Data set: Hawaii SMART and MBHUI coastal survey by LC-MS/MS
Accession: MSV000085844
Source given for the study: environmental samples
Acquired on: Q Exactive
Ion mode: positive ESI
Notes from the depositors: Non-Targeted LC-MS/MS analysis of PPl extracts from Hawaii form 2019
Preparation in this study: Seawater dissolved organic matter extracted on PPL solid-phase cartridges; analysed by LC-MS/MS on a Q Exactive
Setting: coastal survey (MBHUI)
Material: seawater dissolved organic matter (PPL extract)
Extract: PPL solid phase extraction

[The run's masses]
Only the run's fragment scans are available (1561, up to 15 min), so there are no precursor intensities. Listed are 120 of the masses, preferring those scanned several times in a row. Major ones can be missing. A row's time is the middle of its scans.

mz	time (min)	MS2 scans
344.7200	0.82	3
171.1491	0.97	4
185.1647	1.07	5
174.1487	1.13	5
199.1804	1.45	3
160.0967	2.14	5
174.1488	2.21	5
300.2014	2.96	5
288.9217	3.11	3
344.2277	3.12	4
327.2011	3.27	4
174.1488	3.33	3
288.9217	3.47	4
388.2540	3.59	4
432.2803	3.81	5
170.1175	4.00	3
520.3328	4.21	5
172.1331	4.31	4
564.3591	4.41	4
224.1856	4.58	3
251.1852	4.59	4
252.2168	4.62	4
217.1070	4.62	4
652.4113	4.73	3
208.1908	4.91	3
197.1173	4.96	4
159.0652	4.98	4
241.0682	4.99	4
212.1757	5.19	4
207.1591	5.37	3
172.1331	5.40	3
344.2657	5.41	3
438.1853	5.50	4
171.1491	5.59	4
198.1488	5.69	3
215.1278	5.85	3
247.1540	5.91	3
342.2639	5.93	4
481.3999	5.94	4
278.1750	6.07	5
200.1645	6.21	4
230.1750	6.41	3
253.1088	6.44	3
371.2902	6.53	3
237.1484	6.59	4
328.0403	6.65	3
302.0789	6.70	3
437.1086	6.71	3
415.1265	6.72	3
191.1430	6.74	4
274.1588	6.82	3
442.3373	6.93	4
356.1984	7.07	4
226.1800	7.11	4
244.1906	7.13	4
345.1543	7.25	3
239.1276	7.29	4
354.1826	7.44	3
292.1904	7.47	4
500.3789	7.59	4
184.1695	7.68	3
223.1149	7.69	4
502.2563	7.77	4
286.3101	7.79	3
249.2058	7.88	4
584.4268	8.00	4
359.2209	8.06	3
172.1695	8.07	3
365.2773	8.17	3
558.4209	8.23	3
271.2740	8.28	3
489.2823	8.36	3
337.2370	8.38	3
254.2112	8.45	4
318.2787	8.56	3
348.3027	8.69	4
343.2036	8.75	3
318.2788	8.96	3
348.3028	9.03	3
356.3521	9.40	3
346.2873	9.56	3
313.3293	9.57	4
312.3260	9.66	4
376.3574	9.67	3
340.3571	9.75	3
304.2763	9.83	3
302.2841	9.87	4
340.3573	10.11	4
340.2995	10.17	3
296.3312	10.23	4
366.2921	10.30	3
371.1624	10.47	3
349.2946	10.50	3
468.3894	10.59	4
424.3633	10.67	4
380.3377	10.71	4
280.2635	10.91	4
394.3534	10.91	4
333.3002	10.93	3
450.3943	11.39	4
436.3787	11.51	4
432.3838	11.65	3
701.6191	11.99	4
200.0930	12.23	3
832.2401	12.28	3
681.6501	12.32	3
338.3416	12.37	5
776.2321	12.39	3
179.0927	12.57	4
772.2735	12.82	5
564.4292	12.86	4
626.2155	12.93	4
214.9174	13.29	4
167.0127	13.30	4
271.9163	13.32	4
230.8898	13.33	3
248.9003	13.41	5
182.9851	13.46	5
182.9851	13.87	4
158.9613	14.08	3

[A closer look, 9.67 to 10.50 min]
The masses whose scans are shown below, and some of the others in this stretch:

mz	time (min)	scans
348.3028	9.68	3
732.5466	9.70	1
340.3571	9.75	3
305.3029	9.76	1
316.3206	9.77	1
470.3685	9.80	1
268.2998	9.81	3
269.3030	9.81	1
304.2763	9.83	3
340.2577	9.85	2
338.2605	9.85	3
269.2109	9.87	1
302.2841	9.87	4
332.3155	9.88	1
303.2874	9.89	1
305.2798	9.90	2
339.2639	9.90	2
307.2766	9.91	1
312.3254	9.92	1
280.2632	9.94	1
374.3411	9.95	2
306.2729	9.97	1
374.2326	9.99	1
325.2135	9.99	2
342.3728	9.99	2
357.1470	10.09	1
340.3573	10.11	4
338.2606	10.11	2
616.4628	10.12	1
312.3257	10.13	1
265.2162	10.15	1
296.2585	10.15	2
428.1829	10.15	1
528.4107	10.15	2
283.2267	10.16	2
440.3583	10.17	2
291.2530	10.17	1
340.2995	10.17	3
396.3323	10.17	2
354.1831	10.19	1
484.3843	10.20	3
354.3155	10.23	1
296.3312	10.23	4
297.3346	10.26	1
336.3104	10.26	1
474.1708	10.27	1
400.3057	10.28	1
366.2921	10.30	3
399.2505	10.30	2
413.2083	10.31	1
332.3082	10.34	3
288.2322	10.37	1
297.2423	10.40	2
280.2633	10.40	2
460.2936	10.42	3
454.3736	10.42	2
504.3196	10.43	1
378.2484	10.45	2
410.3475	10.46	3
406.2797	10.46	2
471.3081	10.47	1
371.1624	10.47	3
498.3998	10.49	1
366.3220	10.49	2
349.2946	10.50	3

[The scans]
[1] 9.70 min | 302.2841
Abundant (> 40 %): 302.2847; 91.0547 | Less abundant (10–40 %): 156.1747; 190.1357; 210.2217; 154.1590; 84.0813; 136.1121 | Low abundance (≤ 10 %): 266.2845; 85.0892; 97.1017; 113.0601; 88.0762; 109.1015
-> C21H36N+; most likely C21H36N as [M]+. No structure assigned. Estimated probability 0.83.
Ranked candidates for C21H36N [M]+: 0.21 CCCCCCCCCC=CC[N+](C)(C)Cc1ccccc1 (in silico) | 0.79 not listed
Peak formulas, by exact mass: 302.2847: C21H36N+ precursor | 210.2217: C14H28N+ (C7H8 lost) | 156.1747: C10H22N+ | 154.1590: C10H20N+ | 136.1121: C9H14N+ | 109.1015: C8H13+ | 97.1017: C7H13+ | 91.0547: C7H7+ | 84.0813: C5H10N+

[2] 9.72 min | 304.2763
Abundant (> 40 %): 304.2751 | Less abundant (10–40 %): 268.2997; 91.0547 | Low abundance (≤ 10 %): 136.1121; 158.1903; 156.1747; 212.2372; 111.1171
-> Losses from the precursor: HCl to 268.2997. By mass alone: 158.1903 C10H24N+, 156.1747 C10H22N+, 136.1121 C9H14N+, 91.0547 C7H7+. Possible markers: 91.0547 (benzyl or tropylium).

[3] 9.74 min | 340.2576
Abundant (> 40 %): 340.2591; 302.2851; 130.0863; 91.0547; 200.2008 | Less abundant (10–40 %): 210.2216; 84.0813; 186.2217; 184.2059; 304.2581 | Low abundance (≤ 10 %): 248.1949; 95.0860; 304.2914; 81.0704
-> Tentative composition C21H37ClN+. Estimated probability 0.88. Class: Benzene and substituted derivatives. What was isolated is the M+2 isotope of that ion.

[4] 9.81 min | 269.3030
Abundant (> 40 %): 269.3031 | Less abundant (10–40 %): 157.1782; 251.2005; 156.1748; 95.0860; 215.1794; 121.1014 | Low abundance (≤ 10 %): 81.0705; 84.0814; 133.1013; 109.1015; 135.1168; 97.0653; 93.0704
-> Composition C18H38N+; not identified further. What was isolated is the M+1 isotope of that ion.

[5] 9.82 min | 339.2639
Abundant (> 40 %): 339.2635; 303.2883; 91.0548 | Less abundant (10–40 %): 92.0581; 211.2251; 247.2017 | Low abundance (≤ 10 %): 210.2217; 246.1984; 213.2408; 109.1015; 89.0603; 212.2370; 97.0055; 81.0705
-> Composition C21H37ClN+; not identified further. What was isolated is the M+1 isotope of that ion.

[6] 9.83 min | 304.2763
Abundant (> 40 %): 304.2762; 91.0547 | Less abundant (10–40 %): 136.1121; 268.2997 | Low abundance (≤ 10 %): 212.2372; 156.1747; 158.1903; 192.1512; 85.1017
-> Tentative composition C18H39ClN+.

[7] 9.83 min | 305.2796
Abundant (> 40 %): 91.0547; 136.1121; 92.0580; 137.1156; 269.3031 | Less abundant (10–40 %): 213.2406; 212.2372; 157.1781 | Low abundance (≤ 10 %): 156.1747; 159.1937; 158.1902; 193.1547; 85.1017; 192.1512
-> Ranked ion formulas (unconfirmed): C16H37N2O3+ 0.27. Losses from the precursor: HCl to 269.3031. By mass alone: 156.1747 C10H22N+, 91.0547 C7H7+. Possible markers: 91.0547 (benzyl or tropylium).

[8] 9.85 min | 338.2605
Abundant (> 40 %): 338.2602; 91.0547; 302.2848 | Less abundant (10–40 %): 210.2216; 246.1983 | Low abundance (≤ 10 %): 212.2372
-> Composition C21H37ClN+; not identified further. Estimated probability 1.00. Class: Benzene and substituted derivatives.
Peak formulas, by exact mass: 338.2602: C21H37ClN+ precursor | 302.2848: C21H36N+ (HCl lost) | 246.1983: C14H29ClN+ (C7H8 lost) | 212.2372: C14H30N+ | 210.2216: C14H28N+ | 91.0547: C7H7+

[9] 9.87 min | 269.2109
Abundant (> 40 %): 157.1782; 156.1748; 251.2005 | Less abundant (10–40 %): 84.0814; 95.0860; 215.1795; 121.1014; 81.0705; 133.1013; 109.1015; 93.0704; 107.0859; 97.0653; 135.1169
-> Losses from the precursor: H2O to 251.2005, 3 H2O to 215.1795. By mass alone: 135.1169 C10H15+, 121.1014 C9H13+, 109.1015 C8H13+, 107.0859 C8H11+, 97.0653 C6H9O+, 95.0860 C7H11+, 93.0704 C7H9+, 81.0705 C6H9+.

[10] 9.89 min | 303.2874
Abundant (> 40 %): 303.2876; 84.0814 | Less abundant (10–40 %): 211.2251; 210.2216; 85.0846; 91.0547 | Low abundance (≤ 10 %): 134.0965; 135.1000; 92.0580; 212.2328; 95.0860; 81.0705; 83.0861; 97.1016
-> Tentative composition C21H36N+. What was isolated is the M+1 isotope of that ion. Estimated probability 0.71.

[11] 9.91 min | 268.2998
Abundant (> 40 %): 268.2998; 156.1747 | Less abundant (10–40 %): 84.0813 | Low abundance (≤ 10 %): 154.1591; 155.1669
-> Composition C18H38N+; not identified further. Estimated probability 1.00.
Peak formulas, by exact mass: 268.2998: C18H38N+ precursor | 156.1747: C10H22N+ | 154.1591: C10H20N+ | 84.0813: C5H10N+

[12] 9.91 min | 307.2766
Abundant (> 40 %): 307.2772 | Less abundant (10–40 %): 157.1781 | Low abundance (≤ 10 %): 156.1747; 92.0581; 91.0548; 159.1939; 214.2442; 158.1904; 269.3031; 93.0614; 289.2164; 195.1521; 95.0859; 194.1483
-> By mass alone: 158.1904 C10H24N+, 95.0859 C7H11+, 91.0548 C7H7+. Possible markers: 91.0548 (benzyl or tropylium).

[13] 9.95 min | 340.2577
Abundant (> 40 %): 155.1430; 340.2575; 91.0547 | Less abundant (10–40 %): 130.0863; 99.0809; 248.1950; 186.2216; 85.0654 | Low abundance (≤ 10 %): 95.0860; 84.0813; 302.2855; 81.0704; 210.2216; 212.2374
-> Tentative composition C21H37ClN+. What was isolated is the M+2 isotope of that ion.

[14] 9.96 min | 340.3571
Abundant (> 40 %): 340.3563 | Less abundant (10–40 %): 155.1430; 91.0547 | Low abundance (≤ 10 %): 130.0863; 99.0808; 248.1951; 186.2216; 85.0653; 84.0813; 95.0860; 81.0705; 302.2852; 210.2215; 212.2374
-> Ranked ion formulas (unconfirmed): C22H46NO+ 0.85. If right, neutral C22H45NO, [M+H]+. Under C22H46NO+: fragments: 212.2374 C14H30N+, 210.2215 C14H28N+, 186.2216 C12H28N+, 155.1430 C10H19O+, 99.0808 C6H11O+, 95.0860 C7H11+, 85.0653 C5H9O+, 84.0813 C5H10N+, 81.0705 C6H9+.

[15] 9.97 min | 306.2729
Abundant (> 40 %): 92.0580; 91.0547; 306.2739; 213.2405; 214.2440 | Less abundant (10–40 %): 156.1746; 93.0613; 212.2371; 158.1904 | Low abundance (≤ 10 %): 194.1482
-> By mass alone: 91.0547 C7H7+. Possible markers: 91.0547 (benzyl or tropylium).

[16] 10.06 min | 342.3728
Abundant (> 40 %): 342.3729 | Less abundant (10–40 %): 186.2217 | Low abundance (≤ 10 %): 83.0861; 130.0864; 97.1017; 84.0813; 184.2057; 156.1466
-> Composition C22H48NO+; not identified further. Estimated probability 1.00.
Peak formulas, by exact mass: 342.3729: C22H48NO+ precursor | 186.2217: C12H28N+ | 184.2057: C12H26N+ | 97.1017: C7H13+ | 84.0813: C5H10N+ | 83.0861: C6H11+

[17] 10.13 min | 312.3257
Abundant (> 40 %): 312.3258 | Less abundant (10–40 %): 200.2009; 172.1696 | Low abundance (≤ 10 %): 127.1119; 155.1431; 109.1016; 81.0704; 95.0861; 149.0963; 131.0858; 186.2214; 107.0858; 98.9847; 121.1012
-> Composition C20H42NO+; not identified further. Estimated probability 1.00.
Peak formulas, by exact mass: 312.3258: C20H42NO+ precursor | 200.2009: C12H26NO+ | 186.2214: C12H28N+ | 172.1696: C10H22NO+ | 155.1431: C10H19O+ | 127.1119: C8H15O+ | 121.1012: C9H13+ | 109.1016: C8H13+ | 107.0858: C8H11+ | 95.0861: C7H11+ | 81.0704: C6H9+

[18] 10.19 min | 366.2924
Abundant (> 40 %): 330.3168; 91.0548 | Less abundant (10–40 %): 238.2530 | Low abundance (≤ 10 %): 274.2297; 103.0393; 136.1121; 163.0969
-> C23H41ClN+; most likely C23H40ClN as [M+H]+. No structure assigned. Estimated probability 0.94. Class: Benzene and substituted derivatives.
Peak formulas, by exact mass: 330.3168: C23H40N+ (HCl lost) | 274.2297: C16H33ClN+ (C7H8 lost) | 238.2530: C16H32N+ | 91.0548: C7H7+

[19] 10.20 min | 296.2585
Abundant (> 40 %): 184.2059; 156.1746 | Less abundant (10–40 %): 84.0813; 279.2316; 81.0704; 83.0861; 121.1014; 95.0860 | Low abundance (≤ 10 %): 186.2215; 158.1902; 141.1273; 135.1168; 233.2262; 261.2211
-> Composition C18H34NO2+; not identified further. Estimated probability 0.96.
Peak formulas, by exact mass: 261.2211: C18H29O+ (H2O + NH3 lost) | 233.2262: C17H29+ (CH5NO2 lost) | 186.2215: C12H28N+ | 184.2059: C12H26N+ | 158.1902: C10H24N+ | 156.1746: C10H22N+ | 141.1273: C9H17O+ | 135.1168: C10H15+ | 121.1014: C9H13+ | 95.0860: C7H11+ | 84.0813: C5H10N+ | 83.0861: C6H11+ | 81.0704: C6H9+

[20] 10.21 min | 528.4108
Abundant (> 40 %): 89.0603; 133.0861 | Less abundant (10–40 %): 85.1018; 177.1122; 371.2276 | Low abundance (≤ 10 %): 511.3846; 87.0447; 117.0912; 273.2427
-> C26H58NO9+; most likely C26H54O9 as [M+NH4]+. No structure assigned. Estimated probability 1.00. Class: Organooxygen compounds.
Ranked candidates for C26H54O9 [M+NH4]+: 0.46 CCCCCCCCCCOCCOCCOCCOCCOCCOCCOCCOCCO | 0.05 CC(C)CCCCCCCOCCOCCOCCOCCOCCOCCOCCOCCO | 0.49 not listed
Peak formulas, by exact mass: 511.3846: C26H55O9+ (NH3 lost) | 371.2276: C16H35O9+ | 177.1122: C8H17O4+ | 133.0861: C6H13O3+ | 89.0603: C4H9O2+ | 87.0447: C4H7O2+ | 85.1018: C6H13+

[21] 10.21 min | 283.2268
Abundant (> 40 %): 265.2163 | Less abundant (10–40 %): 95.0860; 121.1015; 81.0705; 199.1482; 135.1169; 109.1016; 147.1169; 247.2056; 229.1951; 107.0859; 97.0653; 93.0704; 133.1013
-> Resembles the [M+H]+ spectrum of FA 18:2;O (m/z 297.2424); the precursor differs by -CH2. (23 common, 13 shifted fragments) Ion C17H31O3+, neutral C17H30O3. Most simply one CH2 fewer (demethylated form or lower homolog), position undetermined. Treat the relationship as a lead only.
Peak formulas, by exact mass: 265.2163: C17H29O2+ (H2O lost) | 247.2056: C17H27O+ (2 H2O lost) | 229.1951: C17H25+ (3 H2O lost) | 147.1169: C11H15+ | 135.1169: C10H15+ | 133.1013: C10H13+ | 121.1015: C9H13+ | 109.1016: C8H13+ | 107.0859: C8H11+ | 97.0653: C6H9O+ | 95.0860: C7H11+ | 93.0704: C7H9+ | 81.0705: C6H9+

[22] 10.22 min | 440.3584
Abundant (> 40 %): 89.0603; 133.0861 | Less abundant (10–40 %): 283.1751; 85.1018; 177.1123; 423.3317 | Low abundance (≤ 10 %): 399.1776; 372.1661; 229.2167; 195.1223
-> C22H50NO7+; most likely C22H46O7 as [M+NH4]+. No structure assigned. Estimated probability 0.98. Class: Organooxygen compounds.
Ranked candidates for C22H46O7 [M+NH4]+: 0.45 CCCCCCCCCCOCCOCCOCCOCCOCCOCCO | 0.06 CC(C)CCCCCCCOCCOCCOCCOCCOCCOCCO | 0.49 not listed
Peak formulas, by exact mass: 423.3317: C22H47O7+ (NH3 lost) | 283.1751: C12H27O7+ | 177.1123: C8H17O4+ | 133.0861: C6H13O3+ | 89.0603: C4H9O2+ | 85.1018: C6H13+

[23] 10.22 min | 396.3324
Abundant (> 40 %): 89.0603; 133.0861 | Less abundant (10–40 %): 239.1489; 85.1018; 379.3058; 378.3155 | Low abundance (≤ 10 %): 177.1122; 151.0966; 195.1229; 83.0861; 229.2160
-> C20H46NO6+; most likely C20H42O6 as [M+NH4]+. No structure assigned. Estimated probability 0.95. Class: Organooxygen compounds.
Ranked candidates for C20H42O6 [M+NH4]+: 0.52 2-[2-[2-[2-(2-decoxyethoxy)ethoxy]ethoxy]ethoxy]ethanol, CCCCCCCCCCOCCOCCOCCOCCOCCO | 0.06 CCCCC(C)CCCCOCCOCCOCCOCCOCCO | 0.05 CCCCCCC(C)CCOCCOCCOCCOCCOCCO | 0.04 CC(C)CCCCCCCOCCOCCOCCOCCOCCO | 0.04 CCCCCC(C)CCCOCCOCCOCCOCCOCCO | 0.29 not listed
Peak formulas, by exact mass: 379.3058: C20H43O6+ (NH3 lost) | 239.1489: C10H23O6+ | 177.1122: C8H17O4+ | 151.0966: C6H15O4+ | 133.0861: C6H13O3+ | 89.0603: C4H9O2+ | 85.1018: C6H13+

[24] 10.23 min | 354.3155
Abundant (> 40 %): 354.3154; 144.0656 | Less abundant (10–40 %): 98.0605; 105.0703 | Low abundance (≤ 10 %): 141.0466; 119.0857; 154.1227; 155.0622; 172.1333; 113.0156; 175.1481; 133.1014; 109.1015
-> By mass alone: 154.1227 C9H16NO+, 144.0656 C6H10NO3+, 119.0857 C9H11+, 105.0703 C8H9+, 98.0605 C5H8NO+.

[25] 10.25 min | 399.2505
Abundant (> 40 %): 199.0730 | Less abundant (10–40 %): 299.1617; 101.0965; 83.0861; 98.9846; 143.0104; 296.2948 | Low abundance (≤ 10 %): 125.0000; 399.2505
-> [M+H]+, C18H39O7P, CCCCOCCOP(=O)(OCCOCCCC)OCCOCCCC, Tri(butoxyethyl)phosphate [level 2]. (Organic acids and derivatives / Organic phosphoric acids and derivatives).
Peak formulas, by exact mass: 399.2505: C18H40O7P+ precursor | 299.1617: C12H28O6P+ (piece *OP(=O)(OCCOCCCC)OCCOCCCC) | 199.0730: C6H16O5P+ | 143.0104: C2H8O5P+ | 125.0000: C2H6O4P+ | 101.0965: C6H13O+ (piece *CCOCCCC) | 98.9846: H4O4P+ | 83.0861: C6H11+

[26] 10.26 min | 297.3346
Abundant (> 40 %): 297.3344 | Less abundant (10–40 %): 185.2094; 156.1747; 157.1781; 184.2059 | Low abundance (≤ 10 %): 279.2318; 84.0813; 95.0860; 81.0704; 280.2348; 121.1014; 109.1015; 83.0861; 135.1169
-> Composition C20H42N+; not identified further. What was isolated is the M+1 isotope of that ion.

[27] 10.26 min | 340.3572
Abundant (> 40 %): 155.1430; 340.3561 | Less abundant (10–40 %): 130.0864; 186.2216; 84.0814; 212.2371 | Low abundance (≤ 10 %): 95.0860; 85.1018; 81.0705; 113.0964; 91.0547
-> Composition C22H46NO+; not identified further. Estimated probability 1.00.
Peak formulas, by exact mass: 340.3561: C22H46NO+ precursor | 212.2371: C14H30N+ | 186.2216: C12H28N+ | 155.1430: C10H19O+ | 113.0964: C7H13O+ | 95.0860: C7H11+ | 85.1018: C6H13+ | 84.0814: C5H10N+ | 81.0705: C6H9+

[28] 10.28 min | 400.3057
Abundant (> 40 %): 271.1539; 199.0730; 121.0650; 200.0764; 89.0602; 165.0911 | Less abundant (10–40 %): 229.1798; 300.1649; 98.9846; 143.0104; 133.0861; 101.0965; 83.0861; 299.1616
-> C22H42NO5+; most likely C22H38O5 as [M+NH4]+. No structure assigned. Estimated probability 0.97. Class: Benzene and substituted derivatives.
Ranked candidates for C22H38O5 [M+NH4]+: 0.44 Triton X-45(n=4), CC(C)(C)CC(C)(C)c1ccc(OCCOCCOCCOCCO)cc1 | 0.56 not listed
Peak formulas, by exact mass: 271.1539: C14H23O5+ | 229.1798: C13H25O3+ | 165.0911: C10H13O2+ | 121.0650: C8H9O+ | 101.0965: C6H13O+ | 83.0861: C6H11+

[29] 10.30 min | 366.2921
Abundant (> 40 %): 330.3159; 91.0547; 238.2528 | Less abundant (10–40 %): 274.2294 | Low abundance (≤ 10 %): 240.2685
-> C23H41ClN+; most likely C23H40ClN as [M+H]+. No structure assigned. Estimated probability 0.95. Class: Benzene and substituted derivatives.
Peak formulas, by exact mass: 330.3159: C23H40N+ (HCl lost) | 274.2294: C16H33ClN+ (C7H8 lost) | 240.2685: C16H34N+ | 238.2528: C16H32N+ | 91.0547: C7H7+

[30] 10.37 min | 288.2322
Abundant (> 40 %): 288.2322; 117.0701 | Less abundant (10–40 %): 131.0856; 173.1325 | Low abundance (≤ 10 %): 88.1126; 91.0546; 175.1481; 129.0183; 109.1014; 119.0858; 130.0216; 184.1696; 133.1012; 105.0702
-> Composition C19H30NO+; not identified further. Estimated probability 1.00.
Peak formulas, by exact mass: 288.2322: C19H30NO+ precursor | 175.1481: C13H19+ | 173.1325: C13H17+ | 131.0856: C10H11+ | 117.0701: C9H9+ | 109.1014: C8H13+ | 91.0546: C7H7+ | 88.1126: C5H14N+

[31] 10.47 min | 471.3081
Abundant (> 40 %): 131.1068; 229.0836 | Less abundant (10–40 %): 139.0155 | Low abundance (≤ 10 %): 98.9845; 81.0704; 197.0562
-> Composition C22H48O8P+; not identified further. Estimated probability 0.98. Class: Organic phosphoric acids and derivatives.
Peak formulas, by exact mass: 229.0836: C7H18O6P+ | 139.0155: C3H8O4P+ | 131.1068: C7H15O2+ | 98.9845: H4O4P+

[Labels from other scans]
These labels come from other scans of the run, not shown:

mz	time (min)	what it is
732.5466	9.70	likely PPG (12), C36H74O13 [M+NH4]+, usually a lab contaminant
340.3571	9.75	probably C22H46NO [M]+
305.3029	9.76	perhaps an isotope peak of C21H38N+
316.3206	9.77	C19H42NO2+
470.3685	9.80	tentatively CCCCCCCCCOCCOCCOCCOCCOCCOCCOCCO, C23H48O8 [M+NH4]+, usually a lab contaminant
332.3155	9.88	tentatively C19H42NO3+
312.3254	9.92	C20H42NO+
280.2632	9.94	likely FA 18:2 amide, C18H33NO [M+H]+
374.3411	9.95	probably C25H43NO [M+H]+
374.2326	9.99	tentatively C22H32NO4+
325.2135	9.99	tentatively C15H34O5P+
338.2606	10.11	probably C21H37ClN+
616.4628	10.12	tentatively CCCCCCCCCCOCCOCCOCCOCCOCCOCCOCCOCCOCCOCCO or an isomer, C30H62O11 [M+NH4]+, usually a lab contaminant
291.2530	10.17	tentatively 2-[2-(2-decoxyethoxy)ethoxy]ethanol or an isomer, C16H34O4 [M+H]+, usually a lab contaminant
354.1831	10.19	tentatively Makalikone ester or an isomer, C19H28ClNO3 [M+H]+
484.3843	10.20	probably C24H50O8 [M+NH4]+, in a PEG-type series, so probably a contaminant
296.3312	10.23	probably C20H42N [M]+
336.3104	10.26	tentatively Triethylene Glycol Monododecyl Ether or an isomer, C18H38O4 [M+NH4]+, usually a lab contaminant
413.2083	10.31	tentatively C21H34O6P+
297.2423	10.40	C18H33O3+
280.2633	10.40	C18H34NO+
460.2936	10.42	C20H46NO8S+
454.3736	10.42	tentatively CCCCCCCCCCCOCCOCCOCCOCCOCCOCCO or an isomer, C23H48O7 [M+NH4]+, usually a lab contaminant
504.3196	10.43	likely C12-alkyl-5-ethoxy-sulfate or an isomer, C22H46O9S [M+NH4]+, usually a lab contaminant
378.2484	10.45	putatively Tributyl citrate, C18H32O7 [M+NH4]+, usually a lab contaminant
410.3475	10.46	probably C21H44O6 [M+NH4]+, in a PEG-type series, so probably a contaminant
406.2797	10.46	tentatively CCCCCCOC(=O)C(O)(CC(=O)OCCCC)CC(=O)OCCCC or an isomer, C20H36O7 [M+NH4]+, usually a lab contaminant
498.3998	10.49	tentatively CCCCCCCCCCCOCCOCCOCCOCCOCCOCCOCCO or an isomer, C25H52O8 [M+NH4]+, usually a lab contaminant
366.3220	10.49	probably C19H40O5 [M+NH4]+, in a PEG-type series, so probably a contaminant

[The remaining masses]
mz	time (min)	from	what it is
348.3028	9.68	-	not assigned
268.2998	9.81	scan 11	C18H38N+
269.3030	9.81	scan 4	perhaps an isotope peak of C18H38N+
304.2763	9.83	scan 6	tentatively C18H39ClN+
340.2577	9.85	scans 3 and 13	perhaps an isotope peak of C21H37ClN+
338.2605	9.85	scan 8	C21H37ClN+
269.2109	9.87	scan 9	not assigned
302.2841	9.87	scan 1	probably C21H36N [M]+
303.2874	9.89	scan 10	perhaps an isotope peak of C21H36N+
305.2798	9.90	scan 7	not assigned
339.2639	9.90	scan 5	perhaps an isotope peak of C21H37ClN+
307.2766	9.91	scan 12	not assigned
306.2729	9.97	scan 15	not assigned
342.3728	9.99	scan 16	C22H48NO+
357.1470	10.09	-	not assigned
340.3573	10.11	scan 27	C22H46NO+
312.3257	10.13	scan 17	C20H42NO+
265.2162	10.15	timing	probably [M+H-H2O]+ of the molecule that gives 283.2267 (C17H30O3)
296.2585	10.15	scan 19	C18H34NO2+
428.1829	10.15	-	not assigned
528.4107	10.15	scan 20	probably C26H54O9 [M+NH4]+, in a PEG-type series, so probably a contaminant
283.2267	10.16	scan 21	probably C17H30O3 [M+H]+
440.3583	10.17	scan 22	probably C22H46O7 [M+NH4]+, in a PEG-type series, so probably a contaminant
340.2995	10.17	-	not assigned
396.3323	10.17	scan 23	probably C20H42O6 [M+NH4]+, in a PEG-type series, so probably a contaminant
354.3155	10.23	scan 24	not assigned
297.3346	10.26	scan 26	perhaps an isotope peak of C20H42N+
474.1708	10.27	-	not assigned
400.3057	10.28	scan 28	probably C22H38O5 [M+NH4]+
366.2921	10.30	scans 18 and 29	probably C23H40ClN [M+H]+
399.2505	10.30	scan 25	putatively Tri(butoxyethyl)phosphate, C18H39O7P [M+H]+, usually a lab contaminant
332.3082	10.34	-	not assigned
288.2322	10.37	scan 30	C19H30NO+
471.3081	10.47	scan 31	C22H48O8P+
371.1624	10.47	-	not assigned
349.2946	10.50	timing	probably [M+H]+ of the molecule that gives 366.3220 (C19H40O5), in a PEG-type series, so probably a contaminant

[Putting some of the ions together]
- At 10.16 min, 2 masses probably come from one molecule, C17H30O3: 283.2267 [M+H]+ and 265.2162 [M+H-H2O]+.
- At 10.49 min, 2 masses probably come from one molecule, C19H40O5, in a PEG-type series, so probably a contaminant: 366.3220 [M+NH4]+ and 349.2946 [M+H]+.